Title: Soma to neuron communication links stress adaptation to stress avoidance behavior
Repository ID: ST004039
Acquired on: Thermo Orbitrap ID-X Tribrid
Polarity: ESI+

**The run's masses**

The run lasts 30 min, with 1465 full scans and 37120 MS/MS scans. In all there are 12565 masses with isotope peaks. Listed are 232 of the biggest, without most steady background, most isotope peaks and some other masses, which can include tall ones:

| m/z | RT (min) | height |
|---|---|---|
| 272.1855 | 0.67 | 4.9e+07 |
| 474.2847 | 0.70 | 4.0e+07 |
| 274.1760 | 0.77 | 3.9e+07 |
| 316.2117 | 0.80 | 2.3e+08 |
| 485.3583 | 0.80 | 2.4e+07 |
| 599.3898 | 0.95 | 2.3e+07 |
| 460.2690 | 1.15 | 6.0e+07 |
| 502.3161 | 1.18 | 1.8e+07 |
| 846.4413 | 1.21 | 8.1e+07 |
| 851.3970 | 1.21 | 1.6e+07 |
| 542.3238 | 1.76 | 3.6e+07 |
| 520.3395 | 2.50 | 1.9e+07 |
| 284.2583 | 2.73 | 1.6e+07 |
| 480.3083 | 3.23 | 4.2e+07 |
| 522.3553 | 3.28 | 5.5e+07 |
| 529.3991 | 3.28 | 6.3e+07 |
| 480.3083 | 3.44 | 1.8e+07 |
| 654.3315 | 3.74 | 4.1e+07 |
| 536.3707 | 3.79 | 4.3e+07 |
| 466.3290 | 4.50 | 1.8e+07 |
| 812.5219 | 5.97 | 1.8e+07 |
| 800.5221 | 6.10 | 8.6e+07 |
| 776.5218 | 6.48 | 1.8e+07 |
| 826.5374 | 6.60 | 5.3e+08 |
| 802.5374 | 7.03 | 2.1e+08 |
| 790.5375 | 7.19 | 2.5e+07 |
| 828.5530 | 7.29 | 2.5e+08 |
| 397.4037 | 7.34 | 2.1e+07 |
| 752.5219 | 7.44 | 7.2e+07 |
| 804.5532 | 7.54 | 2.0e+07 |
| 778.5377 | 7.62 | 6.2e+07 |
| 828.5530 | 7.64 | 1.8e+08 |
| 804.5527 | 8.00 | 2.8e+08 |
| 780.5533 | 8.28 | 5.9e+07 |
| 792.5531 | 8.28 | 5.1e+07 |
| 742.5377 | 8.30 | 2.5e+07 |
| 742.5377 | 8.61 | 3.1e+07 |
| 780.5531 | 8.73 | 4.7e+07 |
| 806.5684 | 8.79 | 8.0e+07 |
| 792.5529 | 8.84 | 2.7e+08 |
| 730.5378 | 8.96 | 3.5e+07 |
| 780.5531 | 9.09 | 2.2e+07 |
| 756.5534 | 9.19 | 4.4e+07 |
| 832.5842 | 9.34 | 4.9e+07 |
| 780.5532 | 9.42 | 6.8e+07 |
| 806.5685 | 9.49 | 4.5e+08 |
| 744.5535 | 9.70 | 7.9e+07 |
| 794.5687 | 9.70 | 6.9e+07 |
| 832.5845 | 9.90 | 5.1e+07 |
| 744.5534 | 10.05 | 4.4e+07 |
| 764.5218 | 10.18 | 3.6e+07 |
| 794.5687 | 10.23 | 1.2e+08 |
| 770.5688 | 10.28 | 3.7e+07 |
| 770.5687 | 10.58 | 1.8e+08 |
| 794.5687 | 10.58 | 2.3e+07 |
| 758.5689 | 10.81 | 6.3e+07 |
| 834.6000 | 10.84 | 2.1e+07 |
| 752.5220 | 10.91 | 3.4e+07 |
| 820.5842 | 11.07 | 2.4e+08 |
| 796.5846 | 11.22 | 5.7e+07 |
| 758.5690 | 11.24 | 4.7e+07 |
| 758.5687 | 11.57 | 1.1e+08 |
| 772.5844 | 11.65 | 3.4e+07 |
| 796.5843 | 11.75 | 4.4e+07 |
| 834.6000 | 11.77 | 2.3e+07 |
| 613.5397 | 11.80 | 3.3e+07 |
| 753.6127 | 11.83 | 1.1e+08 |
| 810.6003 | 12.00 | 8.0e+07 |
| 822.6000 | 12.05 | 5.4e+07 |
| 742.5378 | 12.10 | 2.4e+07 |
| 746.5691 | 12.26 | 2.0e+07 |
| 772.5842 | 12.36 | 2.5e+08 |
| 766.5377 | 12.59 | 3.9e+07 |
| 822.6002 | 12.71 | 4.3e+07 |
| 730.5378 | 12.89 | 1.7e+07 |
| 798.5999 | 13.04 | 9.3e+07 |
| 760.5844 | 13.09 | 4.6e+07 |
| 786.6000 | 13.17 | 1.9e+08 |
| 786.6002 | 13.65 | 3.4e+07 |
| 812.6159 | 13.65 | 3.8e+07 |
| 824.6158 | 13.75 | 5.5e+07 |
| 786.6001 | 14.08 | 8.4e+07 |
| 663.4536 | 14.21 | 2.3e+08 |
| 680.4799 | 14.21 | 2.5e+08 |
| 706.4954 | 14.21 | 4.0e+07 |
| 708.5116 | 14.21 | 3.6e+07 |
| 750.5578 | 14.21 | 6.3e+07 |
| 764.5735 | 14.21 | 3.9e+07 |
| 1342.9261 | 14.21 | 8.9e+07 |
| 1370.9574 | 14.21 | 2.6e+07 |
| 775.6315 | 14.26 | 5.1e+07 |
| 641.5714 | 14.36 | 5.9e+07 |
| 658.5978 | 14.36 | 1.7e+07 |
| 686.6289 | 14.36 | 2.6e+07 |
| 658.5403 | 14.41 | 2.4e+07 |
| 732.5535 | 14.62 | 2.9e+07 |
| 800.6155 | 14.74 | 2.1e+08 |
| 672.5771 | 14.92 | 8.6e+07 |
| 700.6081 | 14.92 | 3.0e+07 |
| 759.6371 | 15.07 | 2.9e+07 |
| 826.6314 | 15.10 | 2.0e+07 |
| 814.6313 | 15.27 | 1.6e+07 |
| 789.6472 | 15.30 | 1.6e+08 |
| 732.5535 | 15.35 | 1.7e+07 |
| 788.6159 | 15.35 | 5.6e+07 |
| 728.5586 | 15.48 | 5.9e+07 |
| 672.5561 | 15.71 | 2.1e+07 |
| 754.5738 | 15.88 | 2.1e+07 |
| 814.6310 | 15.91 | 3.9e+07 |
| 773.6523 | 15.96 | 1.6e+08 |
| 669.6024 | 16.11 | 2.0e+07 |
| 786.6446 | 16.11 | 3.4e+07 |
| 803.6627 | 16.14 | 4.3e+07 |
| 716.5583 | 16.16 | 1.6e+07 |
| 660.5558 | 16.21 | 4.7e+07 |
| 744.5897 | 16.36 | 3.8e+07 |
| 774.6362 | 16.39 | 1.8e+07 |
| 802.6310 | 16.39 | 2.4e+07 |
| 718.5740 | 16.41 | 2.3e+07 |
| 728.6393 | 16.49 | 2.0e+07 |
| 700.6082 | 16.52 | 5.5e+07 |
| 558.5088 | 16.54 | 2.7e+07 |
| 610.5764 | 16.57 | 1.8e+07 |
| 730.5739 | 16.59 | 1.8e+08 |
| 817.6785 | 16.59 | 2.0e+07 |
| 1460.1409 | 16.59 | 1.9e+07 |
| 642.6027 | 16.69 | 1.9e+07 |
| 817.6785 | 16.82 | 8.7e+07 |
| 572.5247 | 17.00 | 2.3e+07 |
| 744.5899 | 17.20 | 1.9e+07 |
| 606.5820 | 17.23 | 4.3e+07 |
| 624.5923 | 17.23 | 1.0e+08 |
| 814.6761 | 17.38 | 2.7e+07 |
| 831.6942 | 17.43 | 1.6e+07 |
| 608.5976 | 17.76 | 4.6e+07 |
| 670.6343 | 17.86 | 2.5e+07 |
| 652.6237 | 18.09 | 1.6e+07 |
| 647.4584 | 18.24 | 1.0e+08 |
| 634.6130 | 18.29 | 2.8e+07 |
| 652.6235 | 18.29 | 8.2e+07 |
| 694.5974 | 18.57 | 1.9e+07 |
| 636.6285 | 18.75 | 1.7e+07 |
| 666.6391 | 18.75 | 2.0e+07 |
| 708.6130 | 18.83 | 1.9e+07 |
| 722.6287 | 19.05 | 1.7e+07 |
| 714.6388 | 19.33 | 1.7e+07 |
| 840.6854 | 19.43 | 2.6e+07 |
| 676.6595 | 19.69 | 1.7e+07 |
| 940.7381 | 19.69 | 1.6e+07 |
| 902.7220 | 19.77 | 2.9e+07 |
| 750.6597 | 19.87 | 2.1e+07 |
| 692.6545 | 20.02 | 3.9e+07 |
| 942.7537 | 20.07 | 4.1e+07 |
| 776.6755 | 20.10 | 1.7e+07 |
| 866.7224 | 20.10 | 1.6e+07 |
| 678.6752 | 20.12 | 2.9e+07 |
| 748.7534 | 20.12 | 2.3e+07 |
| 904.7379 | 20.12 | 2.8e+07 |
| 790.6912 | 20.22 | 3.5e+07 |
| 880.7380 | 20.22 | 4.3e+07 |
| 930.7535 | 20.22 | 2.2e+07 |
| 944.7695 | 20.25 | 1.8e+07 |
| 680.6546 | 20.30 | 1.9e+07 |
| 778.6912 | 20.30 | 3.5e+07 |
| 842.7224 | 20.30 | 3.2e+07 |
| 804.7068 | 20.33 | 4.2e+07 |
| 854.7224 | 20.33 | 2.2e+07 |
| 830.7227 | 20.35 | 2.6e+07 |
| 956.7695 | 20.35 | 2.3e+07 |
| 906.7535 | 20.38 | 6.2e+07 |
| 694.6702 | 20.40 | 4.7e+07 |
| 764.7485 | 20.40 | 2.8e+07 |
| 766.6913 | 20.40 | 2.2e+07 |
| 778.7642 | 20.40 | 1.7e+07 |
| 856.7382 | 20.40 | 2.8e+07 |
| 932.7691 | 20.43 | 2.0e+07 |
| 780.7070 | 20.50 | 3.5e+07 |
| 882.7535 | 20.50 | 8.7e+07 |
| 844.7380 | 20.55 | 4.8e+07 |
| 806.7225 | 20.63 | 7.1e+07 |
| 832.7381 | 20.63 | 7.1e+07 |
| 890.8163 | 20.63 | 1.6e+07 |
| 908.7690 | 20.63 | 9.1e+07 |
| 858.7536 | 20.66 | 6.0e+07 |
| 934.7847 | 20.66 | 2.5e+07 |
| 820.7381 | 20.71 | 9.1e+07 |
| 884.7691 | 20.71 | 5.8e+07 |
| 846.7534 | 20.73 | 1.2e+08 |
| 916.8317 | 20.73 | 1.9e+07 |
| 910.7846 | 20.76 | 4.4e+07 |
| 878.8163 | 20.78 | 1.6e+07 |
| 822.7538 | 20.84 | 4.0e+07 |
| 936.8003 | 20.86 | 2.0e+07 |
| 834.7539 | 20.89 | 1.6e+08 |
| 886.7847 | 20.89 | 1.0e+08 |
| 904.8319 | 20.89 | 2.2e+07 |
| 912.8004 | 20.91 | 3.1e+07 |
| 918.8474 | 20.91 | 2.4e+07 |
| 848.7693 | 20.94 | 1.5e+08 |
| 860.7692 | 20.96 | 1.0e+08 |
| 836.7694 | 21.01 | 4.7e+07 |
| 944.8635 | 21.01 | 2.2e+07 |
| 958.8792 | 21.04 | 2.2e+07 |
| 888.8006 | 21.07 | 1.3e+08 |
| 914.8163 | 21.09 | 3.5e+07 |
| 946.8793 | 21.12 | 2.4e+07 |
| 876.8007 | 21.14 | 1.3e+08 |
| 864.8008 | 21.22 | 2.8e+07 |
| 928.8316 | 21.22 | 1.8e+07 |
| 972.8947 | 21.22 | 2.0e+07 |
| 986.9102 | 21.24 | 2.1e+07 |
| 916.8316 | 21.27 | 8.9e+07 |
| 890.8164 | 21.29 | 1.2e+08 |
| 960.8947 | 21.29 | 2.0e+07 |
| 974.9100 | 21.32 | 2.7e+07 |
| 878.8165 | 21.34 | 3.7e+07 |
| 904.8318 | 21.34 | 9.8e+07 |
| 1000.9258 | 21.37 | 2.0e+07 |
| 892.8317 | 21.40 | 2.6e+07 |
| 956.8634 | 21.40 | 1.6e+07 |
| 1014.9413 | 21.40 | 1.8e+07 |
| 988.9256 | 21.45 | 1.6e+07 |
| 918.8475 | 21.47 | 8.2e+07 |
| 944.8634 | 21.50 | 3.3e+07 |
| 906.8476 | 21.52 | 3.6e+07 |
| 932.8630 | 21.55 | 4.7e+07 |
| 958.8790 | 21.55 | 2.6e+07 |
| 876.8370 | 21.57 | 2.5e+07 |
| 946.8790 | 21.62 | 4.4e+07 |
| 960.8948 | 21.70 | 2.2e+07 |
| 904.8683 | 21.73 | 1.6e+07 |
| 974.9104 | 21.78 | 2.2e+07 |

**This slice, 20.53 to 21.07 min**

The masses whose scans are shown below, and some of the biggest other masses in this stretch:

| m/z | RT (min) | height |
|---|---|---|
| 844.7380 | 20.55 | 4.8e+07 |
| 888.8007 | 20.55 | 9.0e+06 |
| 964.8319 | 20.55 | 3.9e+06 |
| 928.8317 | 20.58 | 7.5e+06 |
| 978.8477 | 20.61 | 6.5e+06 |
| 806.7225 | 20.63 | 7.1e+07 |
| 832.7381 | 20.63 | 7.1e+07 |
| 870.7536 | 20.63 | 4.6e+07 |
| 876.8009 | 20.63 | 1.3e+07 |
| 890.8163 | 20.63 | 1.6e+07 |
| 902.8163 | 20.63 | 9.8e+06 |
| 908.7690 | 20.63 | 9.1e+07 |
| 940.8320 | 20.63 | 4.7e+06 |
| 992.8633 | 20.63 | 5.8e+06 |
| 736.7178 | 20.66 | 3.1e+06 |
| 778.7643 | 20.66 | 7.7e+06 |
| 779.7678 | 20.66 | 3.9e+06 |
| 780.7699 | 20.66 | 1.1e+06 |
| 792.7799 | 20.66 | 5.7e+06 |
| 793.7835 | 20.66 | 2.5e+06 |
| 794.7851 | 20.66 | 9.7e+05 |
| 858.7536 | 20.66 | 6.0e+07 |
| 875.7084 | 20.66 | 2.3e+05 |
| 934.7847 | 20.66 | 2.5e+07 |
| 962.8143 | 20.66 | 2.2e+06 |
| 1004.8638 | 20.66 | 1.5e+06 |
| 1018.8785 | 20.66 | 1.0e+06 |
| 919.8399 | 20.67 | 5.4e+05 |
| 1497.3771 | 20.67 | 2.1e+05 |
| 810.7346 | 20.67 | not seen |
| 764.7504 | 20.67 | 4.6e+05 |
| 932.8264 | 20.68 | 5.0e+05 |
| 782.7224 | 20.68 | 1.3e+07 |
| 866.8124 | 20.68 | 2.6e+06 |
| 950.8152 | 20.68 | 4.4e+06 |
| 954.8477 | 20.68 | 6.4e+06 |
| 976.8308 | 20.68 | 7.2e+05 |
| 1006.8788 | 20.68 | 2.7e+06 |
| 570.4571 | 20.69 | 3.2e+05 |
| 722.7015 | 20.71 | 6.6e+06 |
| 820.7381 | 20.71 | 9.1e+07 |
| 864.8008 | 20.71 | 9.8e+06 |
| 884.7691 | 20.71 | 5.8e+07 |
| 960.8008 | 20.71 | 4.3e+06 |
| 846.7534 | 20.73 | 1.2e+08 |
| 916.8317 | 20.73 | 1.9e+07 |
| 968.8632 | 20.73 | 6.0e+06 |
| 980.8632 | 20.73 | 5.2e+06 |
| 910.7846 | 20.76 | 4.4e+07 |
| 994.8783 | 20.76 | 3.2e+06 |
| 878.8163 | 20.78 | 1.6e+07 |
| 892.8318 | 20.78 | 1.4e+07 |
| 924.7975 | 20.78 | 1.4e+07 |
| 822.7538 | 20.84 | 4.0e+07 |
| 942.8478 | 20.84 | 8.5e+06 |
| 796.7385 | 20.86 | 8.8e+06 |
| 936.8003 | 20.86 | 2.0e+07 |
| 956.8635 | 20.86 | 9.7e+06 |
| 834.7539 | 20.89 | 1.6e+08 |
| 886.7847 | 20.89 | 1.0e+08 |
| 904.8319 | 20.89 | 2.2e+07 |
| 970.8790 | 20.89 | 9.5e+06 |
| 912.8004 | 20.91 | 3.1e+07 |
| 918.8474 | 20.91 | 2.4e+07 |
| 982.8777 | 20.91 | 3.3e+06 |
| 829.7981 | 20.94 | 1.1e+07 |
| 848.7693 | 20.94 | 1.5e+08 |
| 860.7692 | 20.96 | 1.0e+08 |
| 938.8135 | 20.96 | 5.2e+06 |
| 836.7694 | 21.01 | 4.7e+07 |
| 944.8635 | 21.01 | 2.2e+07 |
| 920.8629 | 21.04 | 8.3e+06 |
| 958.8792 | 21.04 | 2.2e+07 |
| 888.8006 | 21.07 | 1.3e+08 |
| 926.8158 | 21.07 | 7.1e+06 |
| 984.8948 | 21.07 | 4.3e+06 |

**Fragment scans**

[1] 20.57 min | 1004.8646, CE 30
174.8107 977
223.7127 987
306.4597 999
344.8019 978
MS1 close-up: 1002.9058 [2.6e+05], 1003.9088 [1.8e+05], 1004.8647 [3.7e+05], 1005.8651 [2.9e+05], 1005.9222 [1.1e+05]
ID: Tentative composition C65H114NO6+. A better scan would help confirm this. Much of the strong signal is not assigned to this ion.

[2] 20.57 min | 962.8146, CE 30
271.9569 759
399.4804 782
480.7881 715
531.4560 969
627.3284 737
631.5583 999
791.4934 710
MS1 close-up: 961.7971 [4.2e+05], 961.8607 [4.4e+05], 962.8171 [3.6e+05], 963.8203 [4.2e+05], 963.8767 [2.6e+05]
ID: Tentative composition C62H108NO6+. A better scan would help confirm this. Much of the strong signal is not assigned to this ion.

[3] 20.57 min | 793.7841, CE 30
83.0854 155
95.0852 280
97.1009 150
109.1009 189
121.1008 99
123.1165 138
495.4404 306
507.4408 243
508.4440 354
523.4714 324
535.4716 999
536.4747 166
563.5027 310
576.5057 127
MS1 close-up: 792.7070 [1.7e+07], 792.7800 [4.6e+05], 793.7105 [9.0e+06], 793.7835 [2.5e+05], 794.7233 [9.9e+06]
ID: Fragments with one fitting formula: 123.1165 C9H15+, 121.1008 C9H13+, 109.1009 C8H13+, 97.1009 C7H13+, 95.0852 C7H11+, 83.0854 C6H11+. The spectrum may be mixed.

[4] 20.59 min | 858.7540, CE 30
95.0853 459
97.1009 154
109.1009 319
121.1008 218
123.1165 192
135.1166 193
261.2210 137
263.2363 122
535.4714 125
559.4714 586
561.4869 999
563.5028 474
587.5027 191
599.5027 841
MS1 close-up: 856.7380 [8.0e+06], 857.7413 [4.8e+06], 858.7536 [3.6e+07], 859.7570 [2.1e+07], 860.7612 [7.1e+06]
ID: Level 3: TG 51:4 | C54H96O6 | [M+NH4]+.
Fragment ions: 95.0853 = C7H11+; 97.1009 = C7H13+; 109.1009 = C8H13+; 121.1008 = C9H13+; 123.1165 = C9H15+; 135.1166 = C10H15+; 261.2210 = C18H29O+; 263.2363 = C18H31O+; 535.4714 = C34H63O4+; 559.4714 = C36H63O4+; 561.4869 = C36H65O4+; 563.5028 = C36H67O4+; 587.5027 = C38H67O4+; 599.5027 = C39H67O4+

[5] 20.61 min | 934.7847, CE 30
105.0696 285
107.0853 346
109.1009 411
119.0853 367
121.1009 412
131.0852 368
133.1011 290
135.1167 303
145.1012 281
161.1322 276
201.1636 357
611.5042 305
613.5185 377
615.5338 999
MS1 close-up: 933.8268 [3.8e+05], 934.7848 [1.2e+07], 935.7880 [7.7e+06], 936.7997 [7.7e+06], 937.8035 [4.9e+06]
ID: [M+NH4]+ of TG 57:8, C60H100O6 (rule-based lipid annotation).
Fragment ions: 105.0696 = C8H9+; 107.0853 = C8H11+; 109.1009 = C8H13+; 119.0853 = C9H11+; 121.1009 = C9H13+; 131.0852 = C10H11+; 133.1011 = C10H13+; 135.1167 = C10H15+; 145.1012 = C11H13+; 161.1322 = C12H17+; 201.1636 = C15H21+; 613.5185 = C40H69O4+; 615.5338 = C40H71O4+

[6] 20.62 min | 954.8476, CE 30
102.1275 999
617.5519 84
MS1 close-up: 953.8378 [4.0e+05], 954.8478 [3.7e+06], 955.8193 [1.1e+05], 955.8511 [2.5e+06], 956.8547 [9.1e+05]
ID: Tentative composition C61H112NO6+. A better scan would help confirm this.

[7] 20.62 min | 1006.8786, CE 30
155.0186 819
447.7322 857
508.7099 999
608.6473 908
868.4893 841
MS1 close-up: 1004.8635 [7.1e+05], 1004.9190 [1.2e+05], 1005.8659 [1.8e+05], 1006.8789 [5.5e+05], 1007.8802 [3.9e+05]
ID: Tentative composition C65H116NO6+. Much of the strong signal is not assigned to this ion.

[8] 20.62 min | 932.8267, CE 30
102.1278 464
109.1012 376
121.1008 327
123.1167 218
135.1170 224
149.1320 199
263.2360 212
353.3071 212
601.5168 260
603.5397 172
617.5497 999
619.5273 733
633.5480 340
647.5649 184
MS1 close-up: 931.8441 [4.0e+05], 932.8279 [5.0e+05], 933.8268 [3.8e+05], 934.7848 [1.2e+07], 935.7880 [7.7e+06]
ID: Precursor ion composition C58H110NO7+; no structure assigned.
Fragment ions: 102.1278 = C6H16N+; 109.1012 = C8H13+; 121.1008 = C9H13+; 123.1167 = C9H15+; 135.1170 = C10H15+; 149.1320 = C11H17+; 263.2360 = C18H31O+; 353.3071 = C25H39N+•; 601.5168 = C39H69O4+; 617.5497 = C40H73O4+; 619.5273 = C39H71O5+

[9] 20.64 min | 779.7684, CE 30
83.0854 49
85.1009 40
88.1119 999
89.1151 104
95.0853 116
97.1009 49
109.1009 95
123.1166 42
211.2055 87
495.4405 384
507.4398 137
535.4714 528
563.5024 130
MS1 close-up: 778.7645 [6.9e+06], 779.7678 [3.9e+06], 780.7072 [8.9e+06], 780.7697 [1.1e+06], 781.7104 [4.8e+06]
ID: Tentative composition C50H100NO4+. The selected precursor is its M+1 isotope peak.

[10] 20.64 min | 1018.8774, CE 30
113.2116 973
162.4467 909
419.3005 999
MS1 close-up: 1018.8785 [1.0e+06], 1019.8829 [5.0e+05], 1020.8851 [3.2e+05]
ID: Tentative composition C66H116NO6+. A better scan would help confirm this. Much of the strong signal is not assigned to this ion.

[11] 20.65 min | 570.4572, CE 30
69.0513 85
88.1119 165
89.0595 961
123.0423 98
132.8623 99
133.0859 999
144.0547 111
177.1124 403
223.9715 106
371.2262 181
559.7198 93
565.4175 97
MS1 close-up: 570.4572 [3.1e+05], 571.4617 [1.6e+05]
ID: Likely formula C29H60O9 ([M+NH4]+, ion C29H64NO9+). Likely class: Organooxygen compounds.
Fragment ions: 89.0595 = C4H9O2+; 133.0859 = C6H13O3+; 177.1124 = C8H17O4+; 371.2262 = C16H35O9+
Possible structures for C29H60O9 [M+NH4]+ (probability): CCCCCCCCCCCC(C)OCCOCCOCCOCCOCCOCCOCCOCCO 26%; CCCCCCCCCCCCCOCCOCCOCCOCCOCCOCCOCCOCCO 14%; CCCCCCCCCCC(CC)OCCOCCOCCOCCOCCOCCOCCOCCO (in silico) 4%; CCCCCCC(CCCCCC)OCCOCCOCCOCCOCCOCCOCCOCCO (in silico) 3%; other 53%

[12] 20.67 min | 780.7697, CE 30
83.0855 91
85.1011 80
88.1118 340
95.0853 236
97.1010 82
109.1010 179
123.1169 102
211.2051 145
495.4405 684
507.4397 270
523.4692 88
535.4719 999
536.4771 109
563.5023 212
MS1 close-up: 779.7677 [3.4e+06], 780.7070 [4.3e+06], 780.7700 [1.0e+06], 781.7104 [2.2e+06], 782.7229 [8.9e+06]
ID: Fragments with one fitting formula: 123.1169 C9H15+, 109.1010 C8H13+, 97.1010 C7H13+, 95.0853 C7H11+, 88.1118 C5H14N+, 85.1011 C6H13+, 83.0855 C6H11+. The spectrum may be mixed.

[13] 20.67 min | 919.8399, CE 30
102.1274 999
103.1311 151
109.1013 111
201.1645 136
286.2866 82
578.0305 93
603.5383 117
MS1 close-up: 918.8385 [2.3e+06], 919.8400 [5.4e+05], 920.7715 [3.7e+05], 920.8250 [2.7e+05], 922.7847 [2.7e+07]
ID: Tentative composition C57H111N2O6+. This ion alone may not settle the call.
Fragment ions: 102.1274 = C6H16N+; 109.1013 = C8H13+

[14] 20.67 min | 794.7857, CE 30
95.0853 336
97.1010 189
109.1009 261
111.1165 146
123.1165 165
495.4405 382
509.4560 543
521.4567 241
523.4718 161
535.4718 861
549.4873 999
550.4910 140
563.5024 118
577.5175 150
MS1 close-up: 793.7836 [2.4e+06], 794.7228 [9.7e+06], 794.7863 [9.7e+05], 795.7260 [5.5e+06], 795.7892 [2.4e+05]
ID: Fragments with one fitting formula: 123.1165 C9H15+, 111.1165 C8H15+, 109.1009 C8H13+, 97.1010 C7H13+, 95.0853 C7H11+. The spectrum may be mixed.

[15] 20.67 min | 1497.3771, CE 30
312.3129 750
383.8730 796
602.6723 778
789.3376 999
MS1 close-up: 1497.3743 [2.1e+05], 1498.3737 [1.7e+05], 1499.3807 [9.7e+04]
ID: Reads as siloxane background ion. A better scan would help confirm this.

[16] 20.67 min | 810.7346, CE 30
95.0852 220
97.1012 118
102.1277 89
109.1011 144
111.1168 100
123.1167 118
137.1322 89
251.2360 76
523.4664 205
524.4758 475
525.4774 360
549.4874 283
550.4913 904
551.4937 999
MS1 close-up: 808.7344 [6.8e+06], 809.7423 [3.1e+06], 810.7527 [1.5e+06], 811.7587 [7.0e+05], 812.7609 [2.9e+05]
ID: Fragments with one fitting formula: 137.1322 C10H17+, 123.1167 C9H15+, 111.1168 C8H15+, 109.1011 C8H13+, 102.1277 C6H16N+, 97.1012 C7H13+, 95.0852 C7H11+.

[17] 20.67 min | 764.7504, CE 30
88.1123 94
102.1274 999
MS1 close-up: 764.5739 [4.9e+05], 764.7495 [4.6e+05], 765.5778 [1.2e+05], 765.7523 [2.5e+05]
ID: Tentative composition C49H98NO4+. A better scan would help confirm this. The spectrum may be mixed.

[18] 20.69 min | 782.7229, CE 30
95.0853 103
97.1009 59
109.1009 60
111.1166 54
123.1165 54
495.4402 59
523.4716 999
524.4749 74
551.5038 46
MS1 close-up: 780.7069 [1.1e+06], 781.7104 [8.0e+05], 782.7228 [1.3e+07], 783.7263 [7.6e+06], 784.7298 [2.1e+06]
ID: Lipid: TG 45:0 (C48H92O6, [M+NH4]+).
Fragment ions: 95.0853 = C7H11+; 97.1009 = C7H13+; 109.1009 = C8H13+; 111.1166 = C8H15+; 123.1165 = C9H15+; 495.4402 = C31H59O4+; 523.4716 = C33H63O4+; 551.5038 = C35H67O4+

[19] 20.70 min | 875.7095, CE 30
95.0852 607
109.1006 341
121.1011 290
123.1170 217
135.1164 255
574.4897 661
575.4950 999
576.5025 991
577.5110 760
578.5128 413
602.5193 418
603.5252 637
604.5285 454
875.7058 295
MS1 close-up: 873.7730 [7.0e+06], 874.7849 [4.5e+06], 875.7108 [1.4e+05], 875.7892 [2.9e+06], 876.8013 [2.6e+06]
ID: Composition C55H96NaO6+; not identified further. This ion alone may not settle the call. The spectrum may be mixed.

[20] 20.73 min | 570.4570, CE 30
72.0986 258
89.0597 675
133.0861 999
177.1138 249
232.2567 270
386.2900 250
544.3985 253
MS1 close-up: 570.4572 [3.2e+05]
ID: Tentative composition C29H64NO9+.
Fragment ions: 89.0597 = C4H9O2+; 133.0861 = C6H13O3+; 177.1138 = C11H15NO+•

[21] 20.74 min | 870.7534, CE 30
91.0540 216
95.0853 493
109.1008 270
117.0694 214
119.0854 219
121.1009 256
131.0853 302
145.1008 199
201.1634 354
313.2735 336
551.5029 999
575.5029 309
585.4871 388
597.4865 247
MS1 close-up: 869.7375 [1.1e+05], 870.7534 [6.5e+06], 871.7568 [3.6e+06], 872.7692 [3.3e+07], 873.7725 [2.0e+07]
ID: triacylglycerol; TG 52:5; C55H96O6; [M+NH4]+.
Fragment ions: 91.0540 = C7H7+; 95.0853 = C7H11+; 109.1008 = C8H13+; 117.0694 = C9H9+; 119.0854 = C9H11+; 121.1009 = C9H13+; 131.0853 = C10H11+; 145.1008 = C11H13+; 201.1634 = C15H21+; 313.2735 = C19H37O3+; 551.5029 = C35H67O4+; 575.5029 = C37H67O4+; 585.4871 = C38H65O4+; 597.4865 = C39H65O4+

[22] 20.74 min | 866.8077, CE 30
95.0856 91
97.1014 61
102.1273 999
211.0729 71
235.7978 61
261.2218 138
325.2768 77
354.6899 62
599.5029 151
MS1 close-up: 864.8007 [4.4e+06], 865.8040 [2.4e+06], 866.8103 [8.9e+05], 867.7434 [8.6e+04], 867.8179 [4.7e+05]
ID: Tentative composition C54H106NO6+. The selected precursor is its M+2 isotope peak.

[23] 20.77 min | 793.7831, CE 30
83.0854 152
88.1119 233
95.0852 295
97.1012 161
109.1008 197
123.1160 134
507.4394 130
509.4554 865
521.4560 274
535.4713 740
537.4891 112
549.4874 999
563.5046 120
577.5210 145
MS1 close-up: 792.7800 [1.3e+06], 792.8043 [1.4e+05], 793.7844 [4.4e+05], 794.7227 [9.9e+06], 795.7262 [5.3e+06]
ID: Tentative composition C51H102NO4+. The selected precursor is its M+1 isotope peak.

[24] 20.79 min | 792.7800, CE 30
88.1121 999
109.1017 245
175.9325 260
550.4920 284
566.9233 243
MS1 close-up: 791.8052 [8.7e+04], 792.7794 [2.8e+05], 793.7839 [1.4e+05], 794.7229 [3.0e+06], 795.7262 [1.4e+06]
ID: Tentative composition C51H102NO4+.
Fragment ions: 109.1017 = C8H13+

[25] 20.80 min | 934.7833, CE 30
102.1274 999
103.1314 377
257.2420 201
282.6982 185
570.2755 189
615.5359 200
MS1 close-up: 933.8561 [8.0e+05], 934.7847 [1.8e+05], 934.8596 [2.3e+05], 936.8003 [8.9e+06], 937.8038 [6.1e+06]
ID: Tentative composition C60H104NO6+. Likely class: Glycerolipids. A better scan would help confirm this. The spectrum may be mixed.
Fragment ions: 615.5359 = C43H69NO+•

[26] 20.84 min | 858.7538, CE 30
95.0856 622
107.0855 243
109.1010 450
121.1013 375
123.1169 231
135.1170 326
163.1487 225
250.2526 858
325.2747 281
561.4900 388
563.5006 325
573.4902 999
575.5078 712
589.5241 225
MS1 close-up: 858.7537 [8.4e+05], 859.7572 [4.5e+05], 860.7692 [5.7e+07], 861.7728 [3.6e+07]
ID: Composition C54H100NO6+; not identified further.
Fragment ions: 95.0856 = C7H11+; 107.0855 = C8H11+; 109.1010 = C8H13+; 121.1013 = C9H13+; 123.1169 = C9H15+; 135.1170 = C10H15+; 163.1487 = C12H19+; 250.2526 = C17H32N+; 325.2747 = C23H35N+•; 563.5006 = C36H67O4+

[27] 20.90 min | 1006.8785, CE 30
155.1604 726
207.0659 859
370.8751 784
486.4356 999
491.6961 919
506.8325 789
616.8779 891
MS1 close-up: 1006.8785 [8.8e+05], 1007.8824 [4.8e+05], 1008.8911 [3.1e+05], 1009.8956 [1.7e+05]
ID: Tentative composition C65H116NO6+. A better scan would help confirm this. Much of the strong signal is not assigned to this ion.

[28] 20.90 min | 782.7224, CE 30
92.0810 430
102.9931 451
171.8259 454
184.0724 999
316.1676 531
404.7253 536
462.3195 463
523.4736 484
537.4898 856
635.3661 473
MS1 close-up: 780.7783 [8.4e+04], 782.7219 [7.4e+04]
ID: triacylglycerol; TG 45:0; C48H92O6; [M+NH4]+.

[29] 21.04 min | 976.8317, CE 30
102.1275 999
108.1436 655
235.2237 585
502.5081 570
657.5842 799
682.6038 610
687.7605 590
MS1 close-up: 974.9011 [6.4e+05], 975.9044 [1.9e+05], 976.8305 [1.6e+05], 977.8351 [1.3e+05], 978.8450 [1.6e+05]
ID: Tentative composition C63H110NO6+. Likely class: Glycerolipids.
Fragment ions: 657.5842 = C46H75NO+•; 682.6038 = C49H78O+•

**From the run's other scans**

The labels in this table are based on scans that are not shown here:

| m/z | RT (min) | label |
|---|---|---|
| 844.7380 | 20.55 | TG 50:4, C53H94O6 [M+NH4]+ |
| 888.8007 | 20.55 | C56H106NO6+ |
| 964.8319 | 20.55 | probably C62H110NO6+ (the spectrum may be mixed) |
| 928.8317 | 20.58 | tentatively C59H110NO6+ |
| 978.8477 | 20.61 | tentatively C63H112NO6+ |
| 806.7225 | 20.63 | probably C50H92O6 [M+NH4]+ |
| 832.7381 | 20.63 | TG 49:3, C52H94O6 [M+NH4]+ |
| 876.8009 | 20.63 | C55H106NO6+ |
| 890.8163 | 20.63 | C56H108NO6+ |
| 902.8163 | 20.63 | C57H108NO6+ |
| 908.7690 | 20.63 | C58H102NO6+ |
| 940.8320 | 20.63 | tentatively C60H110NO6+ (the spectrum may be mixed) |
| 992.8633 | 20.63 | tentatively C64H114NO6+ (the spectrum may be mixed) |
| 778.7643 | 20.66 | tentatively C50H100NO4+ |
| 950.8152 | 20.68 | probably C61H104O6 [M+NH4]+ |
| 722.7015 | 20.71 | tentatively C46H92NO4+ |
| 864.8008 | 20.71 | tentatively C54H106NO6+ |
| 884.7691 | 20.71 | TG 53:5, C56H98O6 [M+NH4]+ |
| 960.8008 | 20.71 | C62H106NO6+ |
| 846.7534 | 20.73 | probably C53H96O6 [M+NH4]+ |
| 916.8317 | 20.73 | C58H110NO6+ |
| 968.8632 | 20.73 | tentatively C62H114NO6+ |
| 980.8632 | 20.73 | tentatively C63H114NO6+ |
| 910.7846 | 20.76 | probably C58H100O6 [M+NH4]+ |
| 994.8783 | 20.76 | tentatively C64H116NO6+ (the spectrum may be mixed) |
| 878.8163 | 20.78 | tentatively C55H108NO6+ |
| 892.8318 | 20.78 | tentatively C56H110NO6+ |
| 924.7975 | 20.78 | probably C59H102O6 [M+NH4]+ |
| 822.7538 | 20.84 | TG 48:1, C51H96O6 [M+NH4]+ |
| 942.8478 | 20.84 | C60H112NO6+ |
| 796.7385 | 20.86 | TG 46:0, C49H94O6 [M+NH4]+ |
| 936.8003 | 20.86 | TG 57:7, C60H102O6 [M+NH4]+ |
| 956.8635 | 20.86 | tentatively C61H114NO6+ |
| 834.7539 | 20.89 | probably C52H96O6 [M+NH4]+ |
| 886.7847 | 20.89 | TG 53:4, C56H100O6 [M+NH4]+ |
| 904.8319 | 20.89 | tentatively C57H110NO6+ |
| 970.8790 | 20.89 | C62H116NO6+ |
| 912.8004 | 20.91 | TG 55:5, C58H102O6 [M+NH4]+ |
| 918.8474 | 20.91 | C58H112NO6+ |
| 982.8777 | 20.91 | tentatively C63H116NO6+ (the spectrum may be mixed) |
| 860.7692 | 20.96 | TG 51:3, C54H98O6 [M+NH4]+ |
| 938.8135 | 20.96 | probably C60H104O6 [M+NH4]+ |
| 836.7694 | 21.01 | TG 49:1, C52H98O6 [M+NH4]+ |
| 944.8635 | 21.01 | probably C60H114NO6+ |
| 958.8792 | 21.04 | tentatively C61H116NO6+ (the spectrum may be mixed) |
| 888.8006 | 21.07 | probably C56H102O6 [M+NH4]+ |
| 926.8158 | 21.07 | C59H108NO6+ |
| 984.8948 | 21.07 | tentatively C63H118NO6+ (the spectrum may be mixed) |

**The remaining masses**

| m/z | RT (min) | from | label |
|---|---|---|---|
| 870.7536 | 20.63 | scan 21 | TG 52:5, C55H96O6 [M+NH4]+ |
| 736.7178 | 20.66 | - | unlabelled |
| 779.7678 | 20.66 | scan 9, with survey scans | probably an isotope peak of 778.7643 |
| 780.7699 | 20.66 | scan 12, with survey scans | probably an isotope peak of 778.7643 |
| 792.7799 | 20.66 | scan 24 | tentatively C51H102NO4+ |
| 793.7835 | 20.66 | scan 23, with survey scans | probably an isotope peak of 792.7799 |
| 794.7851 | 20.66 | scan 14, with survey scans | probably an isotope peak of 792.7799 |
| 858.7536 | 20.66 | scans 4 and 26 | TG 51:4, C54H96O6 [M+NH4]+ |
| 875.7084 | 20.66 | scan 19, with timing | probably [M+Na]+ of the molecule that gives 870.7536 (TG 52:5) |
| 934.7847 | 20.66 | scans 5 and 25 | TG 57:8, C60H100O6 [M+NH4]+ |
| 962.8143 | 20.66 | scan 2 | tentatively C62H108NO6+ (the spectrum may be mixed) |
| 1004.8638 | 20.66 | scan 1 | tentatively C65H114NO6+ (the spectrum may be mixed) |
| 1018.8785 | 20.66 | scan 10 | tentatively C66H116NO6+ (the spectrum may be mixed) |
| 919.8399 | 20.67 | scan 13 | tentatively C57H111N2O6+ |
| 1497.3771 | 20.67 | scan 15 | probably a siloxane background ion |
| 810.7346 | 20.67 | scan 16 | unlabelled |
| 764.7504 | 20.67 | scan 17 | tentatively C49H98NO4+ (the spectrum may be mixed) |
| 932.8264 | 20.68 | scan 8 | C58H110NO7+ |
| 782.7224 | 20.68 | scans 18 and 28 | TG 45:0, C48H92O6 [M+NH4]+ |
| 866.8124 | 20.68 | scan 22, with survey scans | probably an isotope peak of 864.8008 |
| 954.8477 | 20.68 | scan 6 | tentatively C61H112NO6+ |
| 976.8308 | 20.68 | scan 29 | tentatively C63H110NO6+ |
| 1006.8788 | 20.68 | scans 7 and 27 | tentatively C65H116NO6+ (the spectrum may be mixed) |
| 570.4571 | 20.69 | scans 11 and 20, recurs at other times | probably C29H60O9 [M+NH4]+ (perhaps background, or a peak's tail) |
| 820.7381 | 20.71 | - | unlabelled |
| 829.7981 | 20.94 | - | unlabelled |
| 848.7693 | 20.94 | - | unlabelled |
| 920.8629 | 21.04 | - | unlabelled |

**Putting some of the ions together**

- At 20.63 min, 2 masses probably come from one molecule, TG 52:5 (C55H96O6): 870.7536 [M+NH4]+ and 875.7084 [M+Na]+.